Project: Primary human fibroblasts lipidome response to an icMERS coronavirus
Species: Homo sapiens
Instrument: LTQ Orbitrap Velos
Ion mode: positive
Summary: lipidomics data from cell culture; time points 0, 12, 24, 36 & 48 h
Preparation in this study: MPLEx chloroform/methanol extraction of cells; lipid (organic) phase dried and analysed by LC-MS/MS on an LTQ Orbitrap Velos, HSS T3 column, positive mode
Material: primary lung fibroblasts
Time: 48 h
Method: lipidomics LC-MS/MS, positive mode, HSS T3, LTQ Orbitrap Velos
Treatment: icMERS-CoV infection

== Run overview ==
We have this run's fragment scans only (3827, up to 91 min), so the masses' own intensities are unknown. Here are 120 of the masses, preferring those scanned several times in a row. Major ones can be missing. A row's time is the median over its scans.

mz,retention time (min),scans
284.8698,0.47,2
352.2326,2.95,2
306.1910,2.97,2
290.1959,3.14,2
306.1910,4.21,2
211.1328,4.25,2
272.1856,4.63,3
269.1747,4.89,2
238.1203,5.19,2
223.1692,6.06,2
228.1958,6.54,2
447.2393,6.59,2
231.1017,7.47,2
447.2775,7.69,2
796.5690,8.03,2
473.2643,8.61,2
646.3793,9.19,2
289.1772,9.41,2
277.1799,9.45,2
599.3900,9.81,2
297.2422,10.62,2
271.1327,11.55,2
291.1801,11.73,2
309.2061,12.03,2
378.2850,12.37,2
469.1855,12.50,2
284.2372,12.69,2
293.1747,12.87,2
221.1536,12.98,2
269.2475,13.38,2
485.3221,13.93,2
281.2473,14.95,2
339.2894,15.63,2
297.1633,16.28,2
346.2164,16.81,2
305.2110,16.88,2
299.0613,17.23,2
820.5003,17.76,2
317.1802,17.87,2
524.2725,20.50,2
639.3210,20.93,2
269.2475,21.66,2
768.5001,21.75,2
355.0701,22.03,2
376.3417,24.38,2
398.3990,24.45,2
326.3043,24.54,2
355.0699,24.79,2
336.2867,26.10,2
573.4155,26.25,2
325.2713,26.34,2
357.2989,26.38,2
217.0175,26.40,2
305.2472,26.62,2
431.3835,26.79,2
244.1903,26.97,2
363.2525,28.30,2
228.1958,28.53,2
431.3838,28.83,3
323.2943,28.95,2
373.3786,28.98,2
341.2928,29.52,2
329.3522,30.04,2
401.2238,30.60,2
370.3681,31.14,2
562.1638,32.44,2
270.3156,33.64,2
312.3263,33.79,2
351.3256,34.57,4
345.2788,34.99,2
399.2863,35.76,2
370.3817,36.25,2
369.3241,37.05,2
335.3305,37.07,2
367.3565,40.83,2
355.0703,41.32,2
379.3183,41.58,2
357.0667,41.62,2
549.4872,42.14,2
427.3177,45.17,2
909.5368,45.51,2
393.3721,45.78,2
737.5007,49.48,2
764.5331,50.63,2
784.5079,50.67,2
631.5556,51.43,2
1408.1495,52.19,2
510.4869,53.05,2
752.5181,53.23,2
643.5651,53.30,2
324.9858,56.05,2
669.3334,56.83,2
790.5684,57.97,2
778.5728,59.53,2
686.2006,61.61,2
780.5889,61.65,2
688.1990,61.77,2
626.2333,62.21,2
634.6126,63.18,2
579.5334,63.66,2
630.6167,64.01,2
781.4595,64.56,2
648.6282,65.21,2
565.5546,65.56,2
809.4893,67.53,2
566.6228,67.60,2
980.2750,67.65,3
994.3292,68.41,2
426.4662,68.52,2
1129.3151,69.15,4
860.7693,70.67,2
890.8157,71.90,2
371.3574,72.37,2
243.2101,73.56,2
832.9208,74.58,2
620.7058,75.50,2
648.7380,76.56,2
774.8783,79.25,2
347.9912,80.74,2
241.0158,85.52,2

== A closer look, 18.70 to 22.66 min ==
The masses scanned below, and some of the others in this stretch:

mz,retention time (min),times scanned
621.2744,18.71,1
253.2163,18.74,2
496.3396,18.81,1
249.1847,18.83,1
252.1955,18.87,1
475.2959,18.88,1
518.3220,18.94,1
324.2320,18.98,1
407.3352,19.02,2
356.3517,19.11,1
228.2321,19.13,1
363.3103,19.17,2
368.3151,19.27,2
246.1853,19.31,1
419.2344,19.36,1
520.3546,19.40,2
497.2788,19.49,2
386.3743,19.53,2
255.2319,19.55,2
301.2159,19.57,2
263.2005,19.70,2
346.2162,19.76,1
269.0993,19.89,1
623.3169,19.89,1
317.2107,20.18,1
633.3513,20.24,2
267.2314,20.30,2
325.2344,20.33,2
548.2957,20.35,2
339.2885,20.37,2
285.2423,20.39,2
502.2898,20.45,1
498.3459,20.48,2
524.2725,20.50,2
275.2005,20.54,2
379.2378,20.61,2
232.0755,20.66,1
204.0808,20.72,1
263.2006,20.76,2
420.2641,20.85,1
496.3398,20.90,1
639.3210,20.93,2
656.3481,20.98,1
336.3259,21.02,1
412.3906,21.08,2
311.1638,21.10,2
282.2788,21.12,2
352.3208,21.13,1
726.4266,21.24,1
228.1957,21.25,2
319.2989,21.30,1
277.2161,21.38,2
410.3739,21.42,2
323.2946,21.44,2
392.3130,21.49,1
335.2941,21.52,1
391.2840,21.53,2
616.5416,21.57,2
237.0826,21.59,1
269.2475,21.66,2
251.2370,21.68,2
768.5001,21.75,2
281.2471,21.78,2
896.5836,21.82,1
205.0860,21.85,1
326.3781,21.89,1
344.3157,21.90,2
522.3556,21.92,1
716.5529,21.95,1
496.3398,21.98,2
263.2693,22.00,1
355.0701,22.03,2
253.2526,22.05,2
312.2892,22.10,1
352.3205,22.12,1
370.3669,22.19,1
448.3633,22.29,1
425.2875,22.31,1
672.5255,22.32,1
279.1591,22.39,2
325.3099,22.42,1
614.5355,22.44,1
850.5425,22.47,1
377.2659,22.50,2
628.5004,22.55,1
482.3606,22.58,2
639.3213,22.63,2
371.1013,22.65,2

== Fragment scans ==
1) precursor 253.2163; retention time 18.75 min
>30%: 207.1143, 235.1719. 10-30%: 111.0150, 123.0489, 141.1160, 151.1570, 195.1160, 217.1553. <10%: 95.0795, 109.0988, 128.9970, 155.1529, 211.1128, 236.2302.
Composition C16H29O2+; not identified further. A better scan would help confirm this. Much of the strong signal is not assigned to this ion.

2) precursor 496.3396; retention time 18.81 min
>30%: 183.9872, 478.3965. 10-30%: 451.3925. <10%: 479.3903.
Composition C24H51NO7P+; not identified further. A better scan would help confirm this. Much of the strong signal is not assigned to this ion.

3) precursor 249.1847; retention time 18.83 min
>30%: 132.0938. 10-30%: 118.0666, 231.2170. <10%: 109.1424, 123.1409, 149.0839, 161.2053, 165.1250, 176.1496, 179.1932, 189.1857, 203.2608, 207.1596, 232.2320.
Ion formula probably C16H25O2+. Class: Benzene and substituted derivatives.
Annotated peaks: m/z 132.0938 C10H12+•

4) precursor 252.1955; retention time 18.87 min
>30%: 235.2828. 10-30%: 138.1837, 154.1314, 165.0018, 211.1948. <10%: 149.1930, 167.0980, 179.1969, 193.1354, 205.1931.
Ion formula probably C15H26NO2+. A better scan would help confirm this. Much of the strong signal is not assigned to this ion.

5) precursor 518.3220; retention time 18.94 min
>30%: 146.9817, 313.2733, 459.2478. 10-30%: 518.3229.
Ion C24H50NNaO7P+, likely [M+Na]+ of C24H50NO7P; structure open.
Annotated peaks: m/z 146.9817 C2H5NaO4P+; m/z 313.2733 C19H37O3+; m/z 459.2478 C21H41NaO7P+; m/z 518.3229 C24H50NNaO7P+ (precursor)

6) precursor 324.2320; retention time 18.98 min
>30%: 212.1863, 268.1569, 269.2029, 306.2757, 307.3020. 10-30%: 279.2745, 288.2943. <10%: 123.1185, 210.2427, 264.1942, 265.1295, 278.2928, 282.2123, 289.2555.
Composition C22H30NO+; not identified further. A better scan would help confirm this. Much of the strong signal is not assigned to this ion.

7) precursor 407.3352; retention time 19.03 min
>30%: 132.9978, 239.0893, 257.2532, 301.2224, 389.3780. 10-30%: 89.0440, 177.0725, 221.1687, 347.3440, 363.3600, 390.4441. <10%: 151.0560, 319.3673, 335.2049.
Ion formula probably C22H47O6+. A better scan would help confirm this. Much of the strong signal is not assigned to this ion.

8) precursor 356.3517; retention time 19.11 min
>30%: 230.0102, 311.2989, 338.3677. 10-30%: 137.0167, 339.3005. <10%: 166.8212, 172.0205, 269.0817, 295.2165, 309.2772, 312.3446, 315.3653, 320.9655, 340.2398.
Ion formula probably C22H46NO2+. Much of the strong signal is not assigned to this ion.

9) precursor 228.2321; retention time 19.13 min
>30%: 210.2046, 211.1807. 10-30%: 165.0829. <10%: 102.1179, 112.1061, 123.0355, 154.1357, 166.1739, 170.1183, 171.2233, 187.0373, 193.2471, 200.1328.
Ion formula probably C14H30NO+. A better scan would help confirm this. Much of the strong signal is not assigned to this ion.

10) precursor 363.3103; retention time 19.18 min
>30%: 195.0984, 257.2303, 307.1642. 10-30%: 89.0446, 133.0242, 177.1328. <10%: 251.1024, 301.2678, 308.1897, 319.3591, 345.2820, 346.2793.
Composition C20H43O5+; not identified further. A better scan would help confirm this. Much of the strong signal is not assigned to this ion.

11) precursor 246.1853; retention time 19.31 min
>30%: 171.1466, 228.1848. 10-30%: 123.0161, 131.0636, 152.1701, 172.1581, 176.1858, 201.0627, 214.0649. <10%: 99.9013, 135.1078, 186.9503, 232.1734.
Ion formula probably C16H24NO+. A better scan would help confirm this. Much of the strong signal is not assigned to this ion.

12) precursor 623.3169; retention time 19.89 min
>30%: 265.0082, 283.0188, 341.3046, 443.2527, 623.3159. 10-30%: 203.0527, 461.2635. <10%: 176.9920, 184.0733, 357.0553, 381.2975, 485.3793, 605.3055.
[M+Na]+ of LPI 18:0, C27H53O12P.
Annotated peaks: m/z 176.9920 C3H7NaO5P+; m/z 203.0527 C6H12NaO6+; m/z 265.0082 C6H11NaO8P+; m/z 283.0188 C6H13NaO9P+; m/z 341.3046 C21H41O3+; m/z 357.0553 C9H19NaO11P+; m/z 381.2975 C21H42NaO4+; m/z 443.2527 C21H41NaO6P+; m/z 461.2635 C21H43NaO7P+; m/z 605.3055 C27H51NaO11P+; m/z 623.3159 C27H53NaO12P+ (precursor)

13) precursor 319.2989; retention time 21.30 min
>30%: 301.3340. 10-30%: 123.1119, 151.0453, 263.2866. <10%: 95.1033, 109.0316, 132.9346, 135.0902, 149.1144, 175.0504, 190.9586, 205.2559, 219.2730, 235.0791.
Composition C22H39O+; not identified further. A better scan would help confirm this. Much of the strong signal is not assigned to this ion.

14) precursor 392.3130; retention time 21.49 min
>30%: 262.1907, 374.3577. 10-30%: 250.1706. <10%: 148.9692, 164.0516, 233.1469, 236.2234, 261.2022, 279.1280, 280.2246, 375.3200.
Tentatively the lipid FA 18:1 amide of diethanolamine (C22H43NO3, [M+Na]+). Another ion of the same compound would help confirm this.
Annotated peaks: m/z 280.2246 C15H31NNaO2+

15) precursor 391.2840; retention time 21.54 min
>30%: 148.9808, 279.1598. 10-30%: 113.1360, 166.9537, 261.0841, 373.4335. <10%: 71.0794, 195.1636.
Ion C24H39O4+, likely [M+H]+ of C24H38O4; structure open. Much of the strong signal is not assigned to this ion.

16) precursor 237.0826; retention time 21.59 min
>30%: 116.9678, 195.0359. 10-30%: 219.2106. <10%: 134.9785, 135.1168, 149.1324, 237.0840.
Likely inorganic or metal-containing ion.

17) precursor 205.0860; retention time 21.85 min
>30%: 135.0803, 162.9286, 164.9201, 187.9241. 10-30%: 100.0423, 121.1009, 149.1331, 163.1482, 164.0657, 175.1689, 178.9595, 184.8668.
Likely inorganic or metal-containing ion. A better scan would help confirm this.

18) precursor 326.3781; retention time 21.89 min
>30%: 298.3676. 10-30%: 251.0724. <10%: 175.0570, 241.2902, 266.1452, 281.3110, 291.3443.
Ion formula probably C22H48N+. Much of the strong signal is not assigned to this ion.

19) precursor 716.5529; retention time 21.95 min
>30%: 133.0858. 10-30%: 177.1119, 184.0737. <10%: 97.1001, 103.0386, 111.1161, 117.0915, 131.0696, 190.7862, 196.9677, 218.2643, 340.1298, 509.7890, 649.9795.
[M+NH4]+ of C36H74O12; a weak lead is CCCCCCCCCCCCCCOCCOCCOCCOCCOCCOCCOCCOCCOCCOCCOCCO or something close to it.
Annotated peaks: m/z 111.1161 C8H15+; m/z 117.0915 C6H13O2+; m/z 131.0696 C6H11O3+; m/z 133.0858 C6H13O3+; m/z 177.1119 C8H17O4+

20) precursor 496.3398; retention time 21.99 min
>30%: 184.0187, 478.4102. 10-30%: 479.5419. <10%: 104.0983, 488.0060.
Composition C24H51NO7P+; not identified further. A better scan would help confirm this. Much of the strong signal is not assigned to this ion.

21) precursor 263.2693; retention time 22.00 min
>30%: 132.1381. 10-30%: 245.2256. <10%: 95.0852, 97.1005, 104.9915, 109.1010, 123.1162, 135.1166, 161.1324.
Ion formula probably C14H35N2O2+.
Annotated peaks: m/z 95.0852 C7H11+; m/z 97.1005 C7H13+; m/z 109.1010 C8H13+; m/z 123.1162 C9H15+; m/z 132.1381 C7H18NO+; m/z 135.1166 C10H15+

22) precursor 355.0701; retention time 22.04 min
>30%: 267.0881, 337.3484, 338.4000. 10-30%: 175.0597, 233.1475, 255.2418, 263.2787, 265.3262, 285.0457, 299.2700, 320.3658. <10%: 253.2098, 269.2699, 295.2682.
Likely siloxane background ion. A better scan would help confirm this.

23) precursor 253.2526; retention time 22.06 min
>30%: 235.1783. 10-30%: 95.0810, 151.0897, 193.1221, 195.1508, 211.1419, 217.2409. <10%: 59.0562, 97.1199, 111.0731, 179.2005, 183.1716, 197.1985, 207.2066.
Ion formula probably C17H33O+. A better scan would help confirm this. Much of the strong signal is not assigned to this ion.

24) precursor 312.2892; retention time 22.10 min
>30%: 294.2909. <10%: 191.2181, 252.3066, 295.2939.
Ion formula probably C19H38NO2+. Much of the strong signal is not assigned to this ion.

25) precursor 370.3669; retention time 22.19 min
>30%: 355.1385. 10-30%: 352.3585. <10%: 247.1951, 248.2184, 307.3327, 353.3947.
Ion formula probably C23H48NO2+. Much of the strong signal is not assigned to this ion.

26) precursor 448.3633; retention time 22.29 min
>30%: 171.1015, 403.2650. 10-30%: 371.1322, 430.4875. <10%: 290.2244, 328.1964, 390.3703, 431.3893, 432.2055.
Ion formula probably C24H50NO6+.
Annotated peaks: m/z 171.1015 C9H15O3+

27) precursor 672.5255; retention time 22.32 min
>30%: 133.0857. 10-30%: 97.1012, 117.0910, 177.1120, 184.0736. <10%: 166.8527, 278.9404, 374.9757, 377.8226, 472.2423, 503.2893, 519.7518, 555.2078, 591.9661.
[M+NH4]+ of C34H70O11; a weak lead is CCCCCCCCCCCCCCOCCOCCOCCOCCOCCOCCOCCOCCOCCOCCO or something close to it. Class: Organooxygen compounds.
Structure candidates for C34H70O11 [M+NH4]+, most likely first: CCCCCCCCCCCCCCOCCOCCOCCOCCOCCOCCOCCOCCOCCOCCO (0.33); none of these (0.67)
Annotated peaks: m/z 97.1012 C7H13+; m/z 117.0910 C6H13O2+; m/z 133.0857 C6H13O3+; m/z 177.1120 C8H17O4+

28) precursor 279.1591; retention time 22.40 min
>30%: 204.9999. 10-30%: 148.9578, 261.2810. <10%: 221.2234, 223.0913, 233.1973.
Composition C16H23O4+; not identified further. A better scan would help confirm this. Much of the strong signal is not assigned to this ion.

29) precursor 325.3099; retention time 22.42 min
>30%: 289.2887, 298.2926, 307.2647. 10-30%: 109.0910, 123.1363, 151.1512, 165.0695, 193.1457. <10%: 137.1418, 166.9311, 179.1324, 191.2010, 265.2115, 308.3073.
Composition C21H41O2+; not identified further. A better scan would help confirm this. Much of the strong signal is not assigned to this ion.

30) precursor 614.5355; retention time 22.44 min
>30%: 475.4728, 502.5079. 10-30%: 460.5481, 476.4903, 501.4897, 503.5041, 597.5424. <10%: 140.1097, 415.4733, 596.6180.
Formula candidates: C36H72NO6+ 0.65. The first would be C36H68O6 as [M+NH4]+.

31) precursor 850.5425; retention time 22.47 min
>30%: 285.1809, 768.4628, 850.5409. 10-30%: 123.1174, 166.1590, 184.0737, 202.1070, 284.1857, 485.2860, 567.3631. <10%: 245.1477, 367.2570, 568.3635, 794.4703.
Low-mass fragments fit 166.1590 C11H20N+, 123.1174 C9H15+.

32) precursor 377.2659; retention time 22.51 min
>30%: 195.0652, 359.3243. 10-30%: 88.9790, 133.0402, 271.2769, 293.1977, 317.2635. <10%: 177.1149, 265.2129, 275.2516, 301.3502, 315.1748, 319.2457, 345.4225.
Ion formula probably C21H38NaO4+.

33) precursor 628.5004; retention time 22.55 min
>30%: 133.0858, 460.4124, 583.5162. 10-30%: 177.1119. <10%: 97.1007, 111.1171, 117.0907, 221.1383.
Ion formula probably C32H70NO10+.
Structure candidates for C32H66O10 [M+NH4]+, most likely first: CCCCCCCCCCCCCCOCCOCCOCCOCCOCCOCCOCCOCCOCCO (0.48); none of these (0.52)
Annotated peaks: m/z 97.1007 C7H13+; m/z 117.0907 C6H13O2+; m/z 133.0858 C6H13O3+; m/z 177.1119 C8H17O4+

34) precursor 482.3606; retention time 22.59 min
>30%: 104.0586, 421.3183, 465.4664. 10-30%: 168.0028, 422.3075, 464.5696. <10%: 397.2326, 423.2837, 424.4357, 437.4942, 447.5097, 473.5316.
Composition C24H53NO6P+; not identified further. A better scan would help confirm this. Much of the strong signal is not assigned to this ion.

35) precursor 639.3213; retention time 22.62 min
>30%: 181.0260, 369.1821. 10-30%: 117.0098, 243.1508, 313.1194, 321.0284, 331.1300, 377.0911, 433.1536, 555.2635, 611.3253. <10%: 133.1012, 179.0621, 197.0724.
Neutral losses: CO to 611.3253. Low-mass fragments fit 133.1012 C10H13+. Formula candidates: C33H53O8P2+ 0.31.

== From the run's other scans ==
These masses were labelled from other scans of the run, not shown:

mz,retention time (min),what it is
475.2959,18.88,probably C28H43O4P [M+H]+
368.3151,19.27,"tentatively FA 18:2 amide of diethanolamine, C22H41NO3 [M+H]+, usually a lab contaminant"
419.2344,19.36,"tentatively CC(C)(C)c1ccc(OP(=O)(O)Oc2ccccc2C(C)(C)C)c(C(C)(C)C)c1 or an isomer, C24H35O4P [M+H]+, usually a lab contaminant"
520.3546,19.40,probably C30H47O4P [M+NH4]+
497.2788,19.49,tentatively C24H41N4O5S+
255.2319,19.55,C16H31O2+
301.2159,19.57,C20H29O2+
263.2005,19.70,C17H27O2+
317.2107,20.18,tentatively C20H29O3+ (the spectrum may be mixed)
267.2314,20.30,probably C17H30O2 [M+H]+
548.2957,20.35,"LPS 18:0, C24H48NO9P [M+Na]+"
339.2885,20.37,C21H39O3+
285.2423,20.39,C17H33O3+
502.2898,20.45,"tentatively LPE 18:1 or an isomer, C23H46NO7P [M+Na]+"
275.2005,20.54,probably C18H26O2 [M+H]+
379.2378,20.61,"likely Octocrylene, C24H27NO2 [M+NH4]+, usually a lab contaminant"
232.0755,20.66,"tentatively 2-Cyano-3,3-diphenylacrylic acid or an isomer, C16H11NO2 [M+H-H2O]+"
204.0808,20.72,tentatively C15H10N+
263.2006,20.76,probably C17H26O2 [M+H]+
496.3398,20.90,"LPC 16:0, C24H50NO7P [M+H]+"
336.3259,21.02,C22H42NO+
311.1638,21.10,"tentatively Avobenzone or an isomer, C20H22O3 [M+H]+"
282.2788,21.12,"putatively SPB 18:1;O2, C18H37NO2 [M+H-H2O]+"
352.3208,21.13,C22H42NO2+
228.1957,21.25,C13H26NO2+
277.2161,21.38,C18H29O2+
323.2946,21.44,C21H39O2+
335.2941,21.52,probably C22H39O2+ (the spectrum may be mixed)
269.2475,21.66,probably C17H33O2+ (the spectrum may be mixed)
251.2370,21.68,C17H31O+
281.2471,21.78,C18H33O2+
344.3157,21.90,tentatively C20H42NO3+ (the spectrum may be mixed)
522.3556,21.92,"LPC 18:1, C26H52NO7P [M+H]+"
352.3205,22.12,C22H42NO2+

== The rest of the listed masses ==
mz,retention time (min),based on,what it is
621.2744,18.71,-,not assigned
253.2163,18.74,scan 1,probably C16H29O2+ (the spectrum may be mixed)
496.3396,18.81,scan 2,probably C24H51NO7P+ (the spectrum may be mixed)
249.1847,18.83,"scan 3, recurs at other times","tentatively C16H25O2+ (perhaps background, or a peak's tail)"
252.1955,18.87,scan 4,tentatively C15H26NO2+ (the spectrum may be mixed)
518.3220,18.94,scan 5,probably C24H50NO7P [M+Na]+
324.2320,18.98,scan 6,probably C22H30NO+ (the spectrum may be mixed)
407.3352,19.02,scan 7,tentatively C22H47O6+ (the spectrum may be mixed)
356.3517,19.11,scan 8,tentatively C22H46NO2+ (the spectrum may be mixed)
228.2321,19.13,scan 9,tentatively C14H30NO+ (the spectrum may be mixed)
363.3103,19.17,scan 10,probably C20H43O5+ (the spectrum may be mixed)
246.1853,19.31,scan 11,tentatively C16H24NO+ (the spectrum may be mixed)
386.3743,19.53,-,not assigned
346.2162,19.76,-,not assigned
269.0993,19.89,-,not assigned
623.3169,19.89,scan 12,"LPI 18:0, C27H53O12P [M+Na]+"
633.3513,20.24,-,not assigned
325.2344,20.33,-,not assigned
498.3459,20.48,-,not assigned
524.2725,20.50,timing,probably [M+2Na-H]+ of the molecule that gives 502.2898 (tentatively LPE 18:1 or an isomer)
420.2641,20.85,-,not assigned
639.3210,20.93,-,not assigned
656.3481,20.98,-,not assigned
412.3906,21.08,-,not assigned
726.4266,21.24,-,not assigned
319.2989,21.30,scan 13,probably C22H39O+ (the spectrum may be mixed)
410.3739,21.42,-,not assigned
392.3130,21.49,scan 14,"tentatively FA 18:1 amide of diethanolamine, C22H43NO3 [M+Na]+, usually a lab contaminant"
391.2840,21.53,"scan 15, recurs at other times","probably C24H38O4 [M+H]+ (the spectrum may be mixed) (perhaps background, or a peak's tail)"
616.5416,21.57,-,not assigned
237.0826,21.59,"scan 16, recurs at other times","probably an inorganic or metal-containing ion (perhaps background, or a peak's tail)"
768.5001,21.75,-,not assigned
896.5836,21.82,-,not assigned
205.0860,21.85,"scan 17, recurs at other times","probably an inorganic or metal-containing ion (perhaps background, or a peak's tail)"
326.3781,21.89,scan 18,tentatively C22H48N+ (the spectrum may be mixed)
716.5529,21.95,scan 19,"tentatively CCCCCCCCCCCCCCOCCOCCOCCOCCOCCOCCOCCOCCOCCOCCOCCO or an isomer, C36H74O12 [M+NH4]+, usually a lab contaminant"
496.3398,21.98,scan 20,probably C24H51NO7P+ (the spectrum may be mixed)
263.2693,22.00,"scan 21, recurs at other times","tentatively C14H35N2O2+ (perhaps background, or a peak's tail)"
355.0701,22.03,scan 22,probably a siloxane background ion
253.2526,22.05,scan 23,tentatively C17H33O+ (the spectrum may be mixed)
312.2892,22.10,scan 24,tentatively C19H38NO2+ (the spectrum may be mixed)
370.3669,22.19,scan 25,tentatively C23H48NO2+ (the spectrum may be mixed)
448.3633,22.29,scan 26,tentatively C24H50NO6+
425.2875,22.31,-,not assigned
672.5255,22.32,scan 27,"tentatively CCCCCCCCCCCCCCOCCOCCOCCOCCOCCOCCOCCOCCOCCOCCO or an isomer, C34H70O11 [M+NH4]+, usually a lab contaminant"
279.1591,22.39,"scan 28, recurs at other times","probably C16H23O4+ (the spectrum may be mixed) (perhaps background, or a peak's tail)"
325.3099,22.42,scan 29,probably C21H41O2+ (the spectrum may be mixed)
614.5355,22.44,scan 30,not assigned
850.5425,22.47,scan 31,not assigned
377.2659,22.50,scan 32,tentatively C21H38NaO4+
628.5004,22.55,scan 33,tentatively C32H70NO10+
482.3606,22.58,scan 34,probably C24H53NO6P+ (the spectrum may be mixed)
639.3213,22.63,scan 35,not assigned
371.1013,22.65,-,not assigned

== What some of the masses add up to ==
- At 20.45 min, 2 masses probably come from one molecule, tentatively LPE 18:1 or an isomer (C23H46NO7P): 502.2898 [M+Na]+ and 524.2725 [M+2Na-H]+.